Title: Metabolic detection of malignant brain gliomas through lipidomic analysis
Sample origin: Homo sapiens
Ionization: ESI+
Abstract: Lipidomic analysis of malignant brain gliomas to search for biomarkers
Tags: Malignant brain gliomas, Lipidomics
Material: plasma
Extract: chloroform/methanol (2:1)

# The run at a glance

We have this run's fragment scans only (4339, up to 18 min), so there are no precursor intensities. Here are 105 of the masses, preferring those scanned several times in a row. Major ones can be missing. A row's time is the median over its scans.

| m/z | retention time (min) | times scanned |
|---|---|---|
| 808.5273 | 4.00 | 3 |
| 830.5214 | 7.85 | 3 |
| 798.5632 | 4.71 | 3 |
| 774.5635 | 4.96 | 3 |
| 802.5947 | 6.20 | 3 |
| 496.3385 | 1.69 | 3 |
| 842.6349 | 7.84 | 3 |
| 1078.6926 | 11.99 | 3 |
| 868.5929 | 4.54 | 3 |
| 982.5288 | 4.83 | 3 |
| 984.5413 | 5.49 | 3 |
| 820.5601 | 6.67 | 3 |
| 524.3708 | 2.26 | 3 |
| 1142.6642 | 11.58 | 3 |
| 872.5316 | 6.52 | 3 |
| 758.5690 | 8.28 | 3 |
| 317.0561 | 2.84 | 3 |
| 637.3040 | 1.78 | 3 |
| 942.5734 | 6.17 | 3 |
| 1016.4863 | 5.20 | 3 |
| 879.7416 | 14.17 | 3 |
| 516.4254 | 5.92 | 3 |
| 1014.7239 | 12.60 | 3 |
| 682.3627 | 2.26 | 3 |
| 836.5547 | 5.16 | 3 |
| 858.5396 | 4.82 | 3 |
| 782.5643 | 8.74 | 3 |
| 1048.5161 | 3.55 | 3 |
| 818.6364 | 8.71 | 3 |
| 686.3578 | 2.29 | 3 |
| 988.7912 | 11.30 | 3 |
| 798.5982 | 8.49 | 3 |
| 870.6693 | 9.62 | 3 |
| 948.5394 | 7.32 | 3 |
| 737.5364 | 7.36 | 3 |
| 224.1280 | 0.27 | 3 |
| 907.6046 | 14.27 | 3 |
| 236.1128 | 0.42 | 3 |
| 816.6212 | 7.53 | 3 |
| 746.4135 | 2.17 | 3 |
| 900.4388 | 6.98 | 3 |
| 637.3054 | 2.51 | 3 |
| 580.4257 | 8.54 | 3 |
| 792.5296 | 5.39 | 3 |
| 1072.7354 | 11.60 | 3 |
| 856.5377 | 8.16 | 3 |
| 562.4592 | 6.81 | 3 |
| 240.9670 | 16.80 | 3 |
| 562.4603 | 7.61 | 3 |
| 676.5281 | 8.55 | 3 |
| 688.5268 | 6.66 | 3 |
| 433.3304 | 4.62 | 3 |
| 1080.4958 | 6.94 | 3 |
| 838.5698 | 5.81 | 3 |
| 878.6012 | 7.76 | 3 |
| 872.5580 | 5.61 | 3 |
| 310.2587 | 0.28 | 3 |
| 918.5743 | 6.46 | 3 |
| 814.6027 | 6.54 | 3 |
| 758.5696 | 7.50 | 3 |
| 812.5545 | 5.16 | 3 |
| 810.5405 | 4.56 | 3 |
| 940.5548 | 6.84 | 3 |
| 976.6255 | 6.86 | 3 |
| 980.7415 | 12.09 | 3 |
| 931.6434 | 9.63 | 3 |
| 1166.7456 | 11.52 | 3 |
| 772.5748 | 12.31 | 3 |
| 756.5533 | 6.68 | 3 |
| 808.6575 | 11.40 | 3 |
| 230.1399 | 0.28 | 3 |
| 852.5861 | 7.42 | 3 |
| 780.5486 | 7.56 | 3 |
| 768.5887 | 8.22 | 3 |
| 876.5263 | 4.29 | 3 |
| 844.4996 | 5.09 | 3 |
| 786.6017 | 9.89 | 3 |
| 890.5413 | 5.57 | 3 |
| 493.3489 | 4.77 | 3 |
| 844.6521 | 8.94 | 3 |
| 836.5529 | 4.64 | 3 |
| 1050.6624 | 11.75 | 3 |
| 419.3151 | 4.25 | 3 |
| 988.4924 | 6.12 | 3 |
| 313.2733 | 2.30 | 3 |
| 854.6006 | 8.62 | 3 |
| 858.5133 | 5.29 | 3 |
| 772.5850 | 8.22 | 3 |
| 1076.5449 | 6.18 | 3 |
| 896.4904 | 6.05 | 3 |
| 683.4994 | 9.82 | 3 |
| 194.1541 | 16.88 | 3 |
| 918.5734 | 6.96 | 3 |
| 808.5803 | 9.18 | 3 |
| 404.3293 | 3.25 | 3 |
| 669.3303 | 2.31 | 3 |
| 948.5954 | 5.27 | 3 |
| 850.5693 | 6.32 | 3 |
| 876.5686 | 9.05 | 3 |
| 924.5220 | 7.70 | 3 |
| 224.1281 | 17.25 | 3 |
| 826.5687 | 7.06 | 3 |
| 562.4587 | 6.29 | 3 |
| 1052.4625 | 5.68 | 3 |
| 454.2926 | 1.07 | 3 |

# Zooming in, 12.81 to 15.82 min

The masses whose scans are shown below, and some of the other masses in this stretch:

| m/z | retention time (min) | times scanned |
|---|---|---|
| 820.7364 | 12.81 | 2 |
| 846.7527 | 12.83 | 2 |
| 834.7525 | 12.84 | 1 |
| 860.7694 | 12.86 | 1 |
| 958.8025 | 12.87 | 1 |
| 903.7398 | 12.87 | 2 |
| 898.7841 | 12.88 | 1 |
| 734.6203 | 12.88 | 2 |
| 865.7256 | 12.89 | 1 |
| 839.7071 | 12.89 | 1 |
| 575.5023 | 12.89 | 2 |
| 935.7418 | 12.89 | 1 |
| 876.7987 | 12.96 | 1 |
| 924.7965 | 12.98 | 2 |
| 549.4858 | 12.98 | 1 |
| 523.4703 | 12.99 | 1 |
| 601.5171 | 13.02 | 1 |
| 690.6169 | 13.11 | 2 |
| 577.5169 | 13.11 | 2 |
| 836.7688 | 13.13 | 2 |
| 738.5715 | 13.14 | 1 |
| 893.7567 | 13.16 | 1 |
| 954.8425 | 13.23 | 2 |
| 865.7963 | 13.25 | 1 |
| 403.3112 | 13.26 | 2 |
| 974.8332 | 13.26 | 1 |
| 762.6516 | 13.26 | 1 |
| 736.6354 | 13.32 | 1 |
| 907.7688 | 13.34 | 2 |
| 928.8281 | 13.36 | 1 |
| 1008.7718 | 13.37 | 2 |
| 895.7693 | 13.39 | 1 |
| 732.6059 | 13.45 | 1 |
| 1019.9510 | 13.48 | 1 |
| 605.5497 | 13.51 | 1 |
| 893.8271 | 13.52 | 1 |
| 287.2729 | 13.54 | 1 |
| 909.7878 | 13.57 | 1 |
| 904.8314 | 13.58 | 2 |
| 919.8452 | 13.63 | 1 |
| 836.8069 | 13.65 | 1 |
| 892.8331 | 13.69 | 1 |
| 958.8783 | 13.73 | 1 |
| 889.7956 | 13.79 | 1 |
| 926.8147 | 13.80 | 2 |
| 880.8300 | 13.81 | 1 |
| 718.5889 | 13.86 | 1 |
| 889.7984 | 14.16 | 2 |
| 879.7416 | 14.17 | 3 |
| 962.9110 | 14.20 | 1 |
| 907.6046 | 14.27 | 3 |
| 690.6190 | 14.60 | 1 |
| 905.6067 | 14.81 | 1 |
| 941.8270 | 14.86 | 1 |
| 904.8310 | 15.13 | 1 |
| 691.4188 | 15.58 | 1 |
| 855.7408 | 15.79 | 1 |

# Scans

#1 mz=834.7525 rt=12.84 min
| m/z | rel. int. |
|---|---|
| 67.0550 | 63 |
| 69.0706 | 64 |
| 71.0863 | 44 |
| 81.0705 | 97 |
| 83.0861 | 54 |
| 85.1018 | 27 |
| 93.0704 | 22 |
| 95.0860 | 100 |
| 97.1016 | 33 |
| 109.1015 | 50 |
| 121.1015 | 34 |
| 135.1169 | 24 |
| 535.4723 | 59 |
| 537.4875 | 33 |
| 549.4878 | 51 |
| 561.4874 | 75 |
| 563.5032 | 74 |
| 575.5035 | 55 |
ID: Lipid: TG 49:2 (C52H96O6, [M+NH4]+). Sum composition; the individual chains are not resolved.
Fragment ions:
  575.5035 C37H67O4+
  563.5032 C36H67O4+
  561.4874 C36H65O4+
  549.4878 C35H65O4+
  537.4875 C34H65O4+
  535.4723 C34H63O4+
  135.1169 C10H15+
  121.1015 C9H13+
  109.1015 C8H13+
  97.1016 C7H13+
  95.0860 C7H11+
  93.0704 C7H9+
  85.1018 C6H13+
  83.0861 C6H11+
  81.0705 C6H9+
  71.0863 C5H11+
  69.0706 C5H9+
  67.0550 C5H7+

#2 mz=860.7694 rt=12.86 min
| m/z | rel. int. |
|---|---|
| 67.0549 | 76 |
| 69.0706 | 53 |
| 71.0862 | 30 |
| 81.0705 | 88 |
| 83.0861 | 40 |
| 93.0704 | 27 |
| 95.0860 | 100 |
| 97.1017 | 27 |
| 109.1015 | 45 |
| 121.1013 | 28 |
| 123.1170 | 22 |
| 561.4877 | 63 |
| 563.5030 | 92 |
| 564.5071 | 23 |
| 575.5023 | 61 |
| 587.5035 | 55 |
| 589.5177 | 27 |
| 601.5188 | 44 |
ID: [M+NH4]+ of TG 51:3, C54H98O6 (rule-based lipid annotation). Sum composition; the individual chains are not resolved.
Fragment ions:
  601.5188 C39H69O4+
  589.5177 C38H69O4+
  587.5035 C38H67O4+
  575.5023 C37H67O4+
  563.5030 C36H67O4+
  561.4877 C36H65O4+
  123.1170 C9H15+
  121.1013 C9H13+
  109.1015 C8H13+
  97.1017 C7H13+
  95.0860 C7H11+
  93.0704 C7H9+
  83.0861 C6H11+
  81.0705 C6H9+
  71.0862 C5H11+
  69.0706 C5H9+
  67.0549 C5H7+

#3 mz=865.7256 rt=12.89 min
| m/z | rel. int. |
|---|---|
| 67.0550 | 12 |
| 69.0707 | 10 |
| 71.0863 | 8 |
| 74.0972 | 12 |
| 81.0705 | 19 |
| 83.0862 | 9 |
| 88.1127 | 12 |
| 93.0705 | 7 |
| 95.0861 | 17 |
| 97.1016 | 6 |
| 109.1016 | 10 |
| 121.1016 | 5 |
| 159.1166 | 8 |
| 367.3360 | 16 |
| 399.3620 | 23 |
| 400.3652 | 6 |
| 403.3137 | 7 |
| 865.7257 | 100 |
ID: Elutes with scan 2, and together they fit one molecule, C54H98O6, as [M+NH4]+ there and [M+Na]+ here. That would make the ion C54H98NaO6+.
Fragment ions:
  865.7257 C54H98NaO6+ precursor
  159.1166 C12H15+
  121.1016 C9H13+
  109.1016 C8H13+
  97.1016 C7H13+
  95.0861 C7H11+
  93.0705 C7H9+
  83.0862 C6H11+
  81.0705 C6H9+
  71.0863 C5H11+
  69.0707 C5H9+
  67.0550 C5H7+

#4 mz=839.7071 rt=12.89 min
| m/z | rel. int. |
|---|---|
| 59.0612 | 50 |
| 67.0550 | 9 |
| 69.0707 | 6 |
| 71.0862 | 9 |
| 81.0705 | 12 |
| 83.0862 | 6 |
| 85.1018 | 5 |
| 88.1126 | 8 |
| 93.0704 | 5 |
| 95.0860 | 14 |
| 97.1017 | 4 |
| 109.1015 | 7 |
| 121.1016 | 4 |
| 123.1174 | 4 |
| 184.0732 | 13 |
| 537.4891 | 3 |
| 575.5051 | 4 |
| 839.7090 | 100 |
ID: Comes out with scan 1, and the two masses fit one molecule, C52H96O6, as [M+NH4]+ there and [M+Na]+ here. The ion is then C52H96NaO6+.
Fragment ions:
  839.7090 C52H96NaO6+ precursor
  123.1174 C9H15+
  121.1016 C9H13+
  109.1015 C8H13+
  97.1017 C7H13+
  95.0860 C7H11+
  93.0704 C7H9+
  85.1018 C6H13+
  83.0862 C6H11+
  81.0705 C6H9+
  71.0862 C5H11+
  69.0707 C5H9+
  67.0550 C5H7+

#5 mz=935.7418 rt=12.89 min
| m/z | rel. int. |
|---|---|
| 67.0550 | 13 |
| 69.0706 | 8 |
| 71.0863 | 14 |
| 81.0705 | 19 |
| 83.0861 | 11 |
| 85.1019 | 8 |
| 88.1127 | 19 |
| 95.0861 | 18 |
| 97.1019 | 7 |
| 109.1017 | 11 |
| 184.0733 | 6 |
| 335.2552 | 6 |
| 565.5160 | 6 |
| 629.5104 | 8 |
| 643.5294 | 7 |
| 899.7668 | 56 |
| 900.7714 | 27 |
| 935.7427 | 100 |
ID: Losses from the precursor: HCl to 899.7668. By mass alone: 109.1017 C8H13+, 97.1019 C7H13+, 95.0861 C7H11+, 88.1127 C5H14N+, 85.1019 C6H13+, 83.0861 C6H11+, 81.0705 C6H9+, 71.0863 C5H11+, 69.0706 C5H9+, 67.0550 C5H7+. Formula: undetermined. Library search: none.

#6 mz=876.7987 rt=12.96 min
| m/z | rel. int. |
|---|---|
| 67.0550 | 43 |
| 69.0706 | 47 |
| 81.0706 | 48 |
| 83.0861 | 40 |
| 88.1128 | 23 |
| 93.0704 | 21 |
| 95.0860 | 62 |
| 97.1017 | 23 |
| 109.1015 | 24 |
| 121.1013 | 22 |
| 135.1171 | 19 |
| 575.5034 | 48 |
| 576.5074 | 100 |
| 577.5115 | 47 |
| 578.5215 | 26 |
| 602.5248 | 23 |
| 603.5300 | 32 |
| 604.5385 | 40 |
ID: Ion formula C55H106NO6+; adduct and structure open. (p = 0.96). Likely class: Glycerolipids.
Fragment ions:
  602.5248 C39H70O4+•
  575.5034 C37H67O4+
  135.1171 C10H15+
  121.1013 C9H13+
  109.1015 C8H13+
  97.1017 C7H13+
  95.0860 C7H11+
  93.0704 C7H9+
  83.0861 C6H11+
  81.0706 C6H9+
  69.0706 C5H9+
  67.0550 C5H7+

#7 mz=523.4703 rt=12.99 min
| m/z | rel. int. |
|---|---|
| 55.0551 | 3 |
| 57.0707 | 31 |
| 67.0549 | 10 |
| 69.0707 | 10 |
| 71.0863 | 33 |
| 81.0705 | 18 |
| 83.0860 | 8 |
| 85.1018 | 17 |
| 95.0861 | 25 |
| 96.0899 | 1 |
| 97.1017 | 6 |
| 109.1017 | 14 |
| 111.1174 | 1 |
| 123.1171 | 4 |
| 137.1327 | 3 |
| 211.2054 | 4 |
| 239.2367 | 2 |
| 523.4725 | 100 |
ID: Likely formula C33H64O5 ([M+H-H2O]+, ion C33H63O4+). (p = 0.94). Likely class: Glycerolipids.
Fragment ions:
  523.4725 C33H63O4+ precursor
  239.2367 C16H31O+
  211.2054 C14H27O+
  137.1327 C10H17+
  123.1171 C9H15+
  109.1017 C8H13+
  97.1017 C7H13+
  95.0861 C7H11+
  85.1018 C6H13+
  83.0860 C6H11+
  81.0705 C6H9+
  71.0863 C5H11+
  69.0707 C5H9+
  67.0549 C5H7+
  57.0707 C4H9+
  55.0551 C4H7+

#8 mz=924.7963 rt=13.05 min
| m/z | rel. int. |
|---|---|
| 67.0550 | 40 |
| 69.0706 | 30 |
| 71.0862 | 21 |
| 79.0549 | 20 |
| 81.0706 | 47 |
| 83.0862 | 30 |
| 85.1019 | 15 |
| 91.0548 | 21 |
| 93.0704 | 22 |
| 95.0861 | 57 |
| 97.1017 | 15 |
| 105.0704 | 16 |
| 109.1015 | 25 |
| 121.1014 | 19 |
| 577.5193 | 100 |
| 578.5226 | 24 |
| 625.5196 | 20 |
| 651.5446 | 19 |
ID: Best ion formula, uncertain: C59H106NO6+.
Fragment ions:
  651.5446 C39H73NO6+•
  625.5196 C41H69O4+
  577.5193 C37H69O4+
  121.1014 C9H13+
  109.1015 C8H13+
  105.0704 C8H9+
  97.1017 C7H13+
  95.0861 C7H11+
  93.0704 C7H9+
  91.0548 C7H7+
  85.1019 C6H13+
  83.0862 C6H11+
  81.0706 C6H9+
  79.0549 C6H7+
  71.0862 C5H11+
  69.0706 C5H9+
  67.0550 C5H7+

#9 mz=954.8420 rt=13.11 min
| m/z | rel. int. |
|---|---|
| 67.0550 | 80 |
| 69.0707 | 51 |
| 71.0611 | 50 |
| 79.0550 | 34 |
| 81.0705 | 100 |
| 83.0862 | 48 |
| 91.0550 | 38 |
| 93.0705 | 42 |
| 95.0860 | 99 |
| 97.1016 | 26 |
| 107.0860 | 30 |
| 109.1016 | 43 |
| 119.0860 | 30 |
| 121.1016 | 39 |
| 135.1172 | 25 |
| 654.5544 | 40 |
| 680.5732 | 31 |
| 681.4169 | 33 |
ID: Likely formula C61H108O6 ([M+NH4]+, ion C61H112NO6+). (p = 0.93). Likely class: Glycerolipids.
Fragment ions:
  680.5732 C45H76O4+•
  135.1172 C10H15+
  121.1016 C9H13+
  119.0860 C9H11+
  109.1016 C8H13+
  107.0860 C8H11+
  97.1016 C7H13+
  95.0860 C7H11+
  93.0705 C7H9+
  91.0550 C7H7+
  83.0862 C6H11+
  81.0705 C6H9+
  79.0550 C6H7+
  69.0707 C5H9+
  67.0550 C5H7+

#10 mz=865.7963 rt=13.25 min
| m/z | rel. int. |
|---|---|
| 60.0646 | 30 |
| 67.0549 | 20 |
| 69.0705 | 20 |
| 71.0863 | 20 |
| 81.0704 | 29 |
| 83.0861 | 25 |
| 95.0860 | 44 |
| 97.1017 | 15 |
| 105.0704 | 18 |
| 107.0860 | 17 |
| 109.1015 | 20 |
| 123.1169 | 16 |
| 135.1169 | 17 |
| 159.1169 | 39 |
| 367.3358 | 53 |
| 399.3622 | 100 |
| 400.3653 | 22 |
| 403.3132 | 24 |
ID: Ion formula C53H105N2O6+; adduct and structure open. This ion alone may not settle the call. (p = 0.91).
Fragment ions:
  399.3622 C28H47O+
  367.3358 C27H43+
  159.1169 C12H15+
  135.1169 C10H15+
  123.1169 C9H15+
  109.1015 C8H13+
  107.0860 C8H11+
  105.0704 C8H9+
  97.1017 C7H13+
  95.0860 C7H11+
  83.0861 C6H11+
  81.0704 C6H9+
  71.0863 C5H11+
  69.0705 C5H9+
  67.0549 C5H7+

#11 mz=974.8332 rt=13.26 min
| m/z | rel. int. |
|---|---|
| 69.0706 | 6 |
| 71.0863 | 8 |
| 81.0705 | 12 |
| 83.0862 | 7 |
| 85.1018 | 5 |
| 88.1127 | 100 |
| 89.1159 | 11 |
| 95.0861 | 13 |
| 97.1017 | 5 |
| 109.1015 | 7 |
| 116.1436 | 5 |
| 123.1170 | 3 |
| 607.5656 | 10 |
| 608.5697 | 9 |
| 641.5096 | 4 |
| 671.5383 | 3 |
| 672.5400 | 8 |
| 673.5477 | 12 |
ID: By mass alone: 109.1015 C8H13+, 95.0861 C7H11+, 88.1127 C5H14N+, 83.0862 C6H11+, 81.0705 C6H9+, 71.0863 C5H11+, 69.0706 C5H9+. Formula: undetermined. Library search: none.

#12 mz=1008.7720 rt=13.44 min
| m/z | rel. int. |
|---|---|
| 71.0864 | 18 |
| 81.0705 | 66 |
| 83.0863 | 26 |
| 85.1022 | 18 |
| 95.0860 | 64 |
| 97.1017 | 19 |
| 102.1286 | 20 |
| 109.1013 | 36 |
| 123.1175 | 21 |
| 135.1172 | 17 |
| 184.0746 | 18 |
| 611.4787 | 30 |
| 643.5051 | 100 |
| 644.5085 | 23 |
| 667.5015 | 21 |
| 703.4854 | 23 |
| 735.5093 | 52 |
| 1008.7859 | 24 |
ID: By mass alone: 135.1172 C10H15+, 123.1175 C9H15+, 109.1013 C8H13+, 102.1286 C6H16N+, 97.1017 C7H13+, 95.0860 C7H11+, 85.1022 C6H13+, 83.0863 C6H11+, 81.0705 C6H9+, 71.0864 C5H11+. Formula: undetermined. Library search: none.

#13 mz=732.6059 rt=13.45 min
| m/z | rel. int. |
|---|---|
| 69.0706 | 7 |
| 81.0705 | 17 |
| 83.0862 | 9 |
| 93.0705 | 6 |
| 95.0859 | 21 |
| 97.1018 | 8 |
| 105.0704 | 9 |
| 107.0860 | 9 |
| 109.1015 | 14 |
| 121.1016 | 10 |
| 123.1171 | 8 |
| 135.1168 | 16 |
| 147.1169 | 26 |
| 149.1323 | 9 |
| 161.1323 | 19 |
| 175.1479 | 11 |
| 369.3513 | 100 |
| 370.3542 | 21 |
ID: Ion formula C47H83KNO2+; adduct and structure open. This ion alone may not settle the call. (p = 0.93).
Fragment ions:
  369.3513 C27H45+
  175.1479 C13H19+
  161.1323 C12H17+
  149.1323 C11H17+
  147.1169 C11H15+
  135.1168 C10H15+
  123.1171 C9H15+
  121.1016 C9H13+
  109.1015 C8H13+
  107.0860 C8H11+
  105.0704 C8H9+
  97.1018 C7H13+
  95.0859 C7H11+
  93.0705 C7H9+
  83.0862 C6H11+
  81.0705 C6H9+
  69.0706 C5H9+

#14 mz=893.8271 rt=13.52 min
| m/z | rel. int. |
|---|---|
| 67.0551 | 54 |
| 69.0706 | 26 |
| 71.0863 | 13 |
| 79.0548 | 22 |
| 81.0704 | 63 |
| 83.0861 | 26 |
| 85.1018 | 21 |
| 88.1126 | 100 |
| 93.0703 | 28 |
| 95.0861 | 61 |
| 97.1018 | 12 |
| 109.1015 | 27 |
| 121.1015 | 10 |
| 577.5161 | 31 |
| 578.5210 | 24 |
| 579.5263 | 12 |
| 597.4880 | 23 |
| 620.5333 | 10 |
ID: Ion formula C55H109N2O6+; adduct and structure open. This ion alone may not settle the call. (p = 0.91).
Fragment ions:
  597.4880 C34H65N2O6+
  577.5161 C32H69N2O6+
  121.1015 C9H13+
  109.1015 C8H13+
  97.1018 C7H13+
  95.0861 C7H11+
  93.0703 C7H9+
  88.1126 C5H14N+
  85.1018 C6H13+
  83.0861 C6H11+
  81.0704 C6H9+
  79.0548 C6H7+
  71.0863 C5H11+
  69.0706 C5H9+
  67.0551 C5H7+

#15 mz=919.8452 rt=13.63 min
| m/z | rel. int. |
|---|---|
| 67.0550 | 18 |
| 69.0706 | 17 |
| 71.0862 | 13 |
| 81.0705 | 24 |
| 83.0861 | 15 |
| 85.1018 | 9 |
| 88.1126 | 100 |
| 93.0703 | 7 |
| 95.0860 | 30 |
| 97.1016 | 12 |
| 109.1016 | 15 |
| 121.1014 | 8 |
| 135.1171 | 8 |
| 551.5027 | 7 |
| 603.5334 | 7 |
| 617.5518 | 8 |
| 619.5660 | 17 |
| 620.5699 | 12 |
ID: Best ion formula, uncertain: C57H111N2O6+. This ion alone may not settle the call. (p = 0.87).
Fragment ions:
  551.5027 C35H67O4+
  135.1171 C10H15+
  121.1014 C9H13+
  109.1016 C8H13+
  97.1016 C7H13+
  95.0860 C7H11+
  93.0703 C7H9+
  88.1126 C5H14N+
  85.1018 C6H13+
  83.0861 C6H11+
  81.0705 C6H9+
  71.0862 C5H11+
  69.0706 C5H9+
  67.0550 C5H7+

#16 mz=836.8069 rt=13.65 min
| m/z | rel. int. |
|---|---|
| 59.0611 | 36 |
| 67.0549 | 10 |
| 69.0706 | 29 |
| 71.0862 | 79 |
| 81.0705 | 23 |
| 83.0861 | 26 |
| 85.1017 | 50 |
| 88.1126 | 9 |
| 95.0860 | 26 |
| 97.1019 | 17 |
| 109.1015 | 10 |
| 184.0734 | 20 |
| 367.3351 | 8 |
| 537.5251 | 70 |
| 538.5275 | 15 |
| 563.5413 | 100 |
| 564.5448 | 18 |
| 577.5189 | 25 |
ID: Ion formula C53H106NO5+; adduct and structure open. (p = 1.00). Likely class: Glycerolipids.
Fragment ions:
  563.5413 C37H71O3+
  537.5251 C35H69O3+
  367.3351 C27H43+
  109.1015 C8H13+
  97.1019 C7H13+
  95.0860 C7H11+
  85.1017 C6H13+
  83.0861 C6H11+
  81.0705 C6H9+
  71.0862 C5H11+
  69.0706 C5H9+
  67.0549 C5H7+

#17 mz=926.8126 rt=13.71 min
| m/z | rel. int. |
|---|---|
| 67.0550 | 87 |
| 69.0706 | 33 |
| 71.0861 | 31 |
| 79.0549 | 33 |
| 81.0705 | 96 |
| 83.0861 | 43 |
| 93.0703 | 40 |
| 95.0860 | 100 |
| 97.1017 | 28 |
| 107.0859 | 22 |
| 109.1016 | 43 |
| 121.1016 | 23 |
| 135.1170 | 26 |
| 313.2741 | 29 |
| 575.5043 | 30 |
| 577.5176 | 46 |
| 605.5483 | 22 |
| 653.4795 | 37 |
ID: Ion formula C57H109NNaO6+; adduct and structure open. This ion alone may not settle the call. (p = 0.96).
Fragment ions:
  313.2741 C19H37O3+
  135.1170 C10H15+
  121.1016 C9H13+
  109.1016 C8H13+
  107.0859 C8H11+
  97.1017 C7H13+
  95.0860 C7H11+
  93.0703 C7H9+
  83.0861 C6H11+
  81.0705 C6H9+
  79.0549 C6H7+
  71.0861 C5H11+
  69.0706 C5H9+
  67.0550 C5H7+

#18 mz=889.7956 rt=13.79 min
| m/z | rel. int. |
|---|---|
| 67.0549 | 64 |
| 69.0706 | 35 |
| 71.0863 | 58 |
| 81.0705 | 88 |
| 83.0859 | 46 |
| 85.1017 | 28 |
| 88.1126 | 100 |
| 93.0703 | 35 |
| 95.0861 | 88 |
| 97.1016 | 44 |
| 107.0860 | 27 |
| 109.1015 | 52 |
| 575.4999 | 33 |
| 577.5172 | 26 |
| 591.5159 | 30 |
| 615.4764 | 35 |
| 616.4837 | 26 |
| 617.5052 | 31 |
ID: Ion formula C55H105N2O6+; adduct and structure open. This ion alone may not settle the call. (p = 0.91).
Fragment ions:
  617.5052 C38H67NO5+•
  575.4999 C32H67N2O6+
  109.1015 C8H13+
  107.0860 C8H11+
  97.1016 C7H13+
  95.0861 C7H11+
  93.0703 C7H9+
  88.1126 C5H14N+
  85.1017 C6H13+
  83.0859 C6H11+
  81.0705 C6H9+
  71.0863 C5H11+
  69.0706 C5H9+
  67.0549 C5H7+

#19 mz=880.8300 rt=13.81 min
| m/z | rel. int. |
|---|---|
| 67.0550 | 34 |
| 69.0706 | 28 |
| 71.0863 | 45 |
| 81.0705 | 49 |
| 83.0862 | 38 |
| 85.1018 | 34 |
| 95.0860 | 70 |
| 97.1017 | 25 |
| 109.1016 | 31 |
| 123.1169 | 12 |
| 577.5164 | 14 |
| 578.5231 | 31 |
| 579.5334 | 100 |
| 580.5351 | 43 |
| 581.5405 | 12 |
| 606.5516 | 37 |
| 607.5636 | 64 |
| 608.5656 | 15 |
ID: Ion formula C55H110NO6+; adduct and structure open. (p = 1.00). Likely class: Glycerolipids.
Fragment ions:
  579.5334 C37H71O4+
  123.1169 C9H15+
  109.1016 C8H13+
  97.1017 C7H13+
  95.0860 C7H11+
  85.1018 C6H13+
  83.0862 C6H11+
  81.0705 C6H9+
  71.0863 C5H11+
  69.0706 C5H9+
  67.0550 C5H7+

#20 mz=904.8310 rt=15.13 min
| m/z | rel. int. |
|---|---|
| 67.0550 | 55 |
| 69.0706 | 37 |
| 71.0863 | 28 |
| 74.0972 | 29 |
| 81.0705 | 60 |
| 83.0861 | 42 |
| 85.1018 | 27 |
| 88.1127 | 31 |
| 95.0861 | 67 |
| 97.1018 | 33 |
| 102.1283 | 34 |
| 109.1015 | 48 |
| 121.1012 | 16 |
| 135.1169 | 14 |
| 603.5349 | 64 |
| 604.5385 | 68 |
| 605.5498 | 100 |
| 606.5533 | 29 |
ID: Ion formula C57H110NO6+; adduct and structure open. (p = 0.99). Likely class: Glycerolipids.
Fragment ions:
  605.5498 C39H73O4+
  603.5349 C39H71O4+
  135.1169 C10H15+
  121.1012 C9H13+
  109.1015 C8H13+
  97.1018 C7H13+
  95.0861 C7H11+
  85.1018 C6H13+
  83.0861 C6H11+
  81.0705 C6H9+
  71.0863 C5H11+
  69.0706 C5H9+
  67.0550 C5H7+

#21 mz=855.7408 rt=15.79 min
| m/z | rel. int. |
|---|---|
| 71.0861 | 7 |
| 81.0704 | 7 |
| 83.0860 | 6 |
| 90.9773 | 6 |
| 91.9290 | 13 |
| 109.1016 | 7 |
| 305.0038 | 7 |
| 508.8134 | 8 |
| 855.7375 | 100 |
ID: Best ion formula, uncertain: C50H99N2O8+.

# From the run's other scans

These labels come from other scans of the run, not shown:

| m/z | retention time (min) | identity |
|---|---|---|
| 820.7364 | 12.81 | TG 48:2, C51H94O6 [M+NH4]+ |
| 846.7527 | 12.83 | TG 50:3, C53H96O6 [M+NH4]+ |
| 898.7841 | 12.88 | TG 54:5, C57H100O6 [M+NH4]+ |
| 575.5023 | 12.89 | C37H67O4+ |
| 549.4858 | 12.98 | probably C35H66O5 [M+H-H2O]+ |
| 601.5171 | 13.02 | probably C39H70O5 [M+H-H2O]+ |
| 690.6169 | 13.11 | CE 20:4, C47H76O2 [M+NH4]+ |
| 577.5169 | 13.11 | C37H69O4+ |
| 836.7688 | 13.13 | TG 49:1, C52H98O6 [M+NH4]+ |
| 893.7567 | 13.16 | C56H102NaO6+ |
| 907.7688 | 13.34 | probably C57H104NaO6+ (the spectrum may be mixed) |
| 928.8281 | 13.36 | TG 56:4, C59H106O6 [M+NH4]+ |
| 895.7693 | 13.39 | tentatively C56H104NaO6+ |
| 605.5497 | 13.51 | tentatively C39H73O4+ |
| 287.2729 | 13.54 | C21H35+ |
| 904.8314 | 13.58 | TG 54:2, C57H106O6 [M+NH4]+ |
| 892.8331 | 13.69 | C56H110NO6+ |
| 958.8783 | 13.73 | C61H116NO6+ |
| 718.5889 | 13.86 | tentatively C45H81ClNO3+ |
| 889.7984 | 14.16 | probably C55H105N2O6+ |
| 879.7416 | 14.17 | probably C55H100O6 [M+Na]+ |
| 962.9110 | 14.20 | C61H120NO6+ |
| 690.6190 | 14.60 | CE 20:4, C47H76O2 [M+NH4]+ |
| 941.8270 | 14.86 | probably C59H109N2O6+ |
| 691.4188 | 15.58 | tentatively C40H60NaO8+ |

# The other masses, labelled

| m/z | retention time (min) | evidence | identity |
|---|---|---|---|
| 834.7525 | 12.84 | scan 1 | TG 49:2, C52H96O6 [M+NH4]+ |
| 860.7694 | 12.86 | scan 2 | TG 51:3, C54H98O6 [M+NH4]+ |
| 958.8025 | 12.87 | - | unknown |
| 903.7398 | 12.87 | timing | probably [M+Na]+ of the molecule that gives 898.7841 (TG 54:5) |
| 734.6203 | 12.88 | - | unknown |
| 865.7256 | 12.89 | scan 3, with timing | probably [M+Na]+ of the molecule that gives 860.7694 (TG 51:3) |
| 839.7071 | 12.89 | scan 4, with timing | probably [M+Na]+ of the molecule that gives 834.7525 (TG 49:2) |
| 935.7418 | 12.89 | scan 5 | unknown |
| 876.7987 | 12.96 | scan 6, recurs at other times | C55H106NO6+ (perhaps background, or a peak's tail) |
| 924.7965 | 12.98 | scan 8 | tentatively C59H106NO6+ |
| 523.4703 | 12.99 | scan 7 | probably C33H64O5 [M+H-H2O]+ |
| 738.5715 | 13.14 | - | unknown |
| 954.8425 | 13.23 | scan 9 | probably C61H108O6 [M+NH4]+ |
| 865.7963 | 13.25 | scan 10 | probably C53H105N2O6+ |
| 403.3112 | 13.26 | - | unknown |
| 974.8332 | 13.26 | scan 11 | unknown |
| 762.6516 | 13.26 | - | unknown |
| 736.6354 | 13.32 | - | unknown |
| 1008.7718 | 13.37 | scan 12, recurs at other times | unknown (perhaps background, or a peak's tail) |
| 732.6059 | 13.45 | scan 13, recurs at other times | probably C47H83KNO2+ (perhaps background, or a peak's tail) |
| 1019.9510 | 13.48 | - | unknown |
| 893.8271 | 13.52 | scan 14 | probably C55H109N2O6+ |
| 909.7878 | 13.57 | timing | probably [M+Na]+ of the molecule that gives 904.8314 (TG 54:2) |
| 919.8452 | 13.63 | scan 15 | tentatively C57H111N2O6+ |
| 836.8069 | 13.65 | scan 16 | C53H106NO5+ |
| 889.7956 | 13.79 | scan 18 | probably C55H105N2O6+ |
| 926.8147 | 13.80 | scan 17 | probably C57H109NNaO6+ |
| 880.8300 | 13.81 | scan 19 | C55H110NO6+ |
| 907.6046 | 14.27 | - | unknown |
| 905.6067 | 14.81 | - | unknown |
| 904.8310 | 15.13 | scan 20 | C57H110NO6+ |
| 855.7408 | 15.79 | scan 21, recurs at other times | tentatively C50H99N2O8+ (perhaps background, or a peak's tail) |

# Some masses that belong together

- At 12.84 min, 2 masses probably come from one molecule, TG 49:2 (C52H96O6): 834.7525 [M+NH4]+ and 839.7071 [M+Na]+.
- At 12.86 min, 2 masses probably come from one molecule, TG 51:3 (C54H98O6): 860.7694 [M+NH4]+ and 865.7256 [M+Na]+.
- At 12.88 min, 2 masses probably come from one molecule, TG 54:5 (C57H100O6): 898.7841 [M+NH4]+ and 903.7398 [M+Na]+.
- At 13.58 min, 2 masses probably come from one molecule, TG 54:2 (C57H106O6): 904.8314 [M+NH4]+ and 909.7878 [M+Na]+.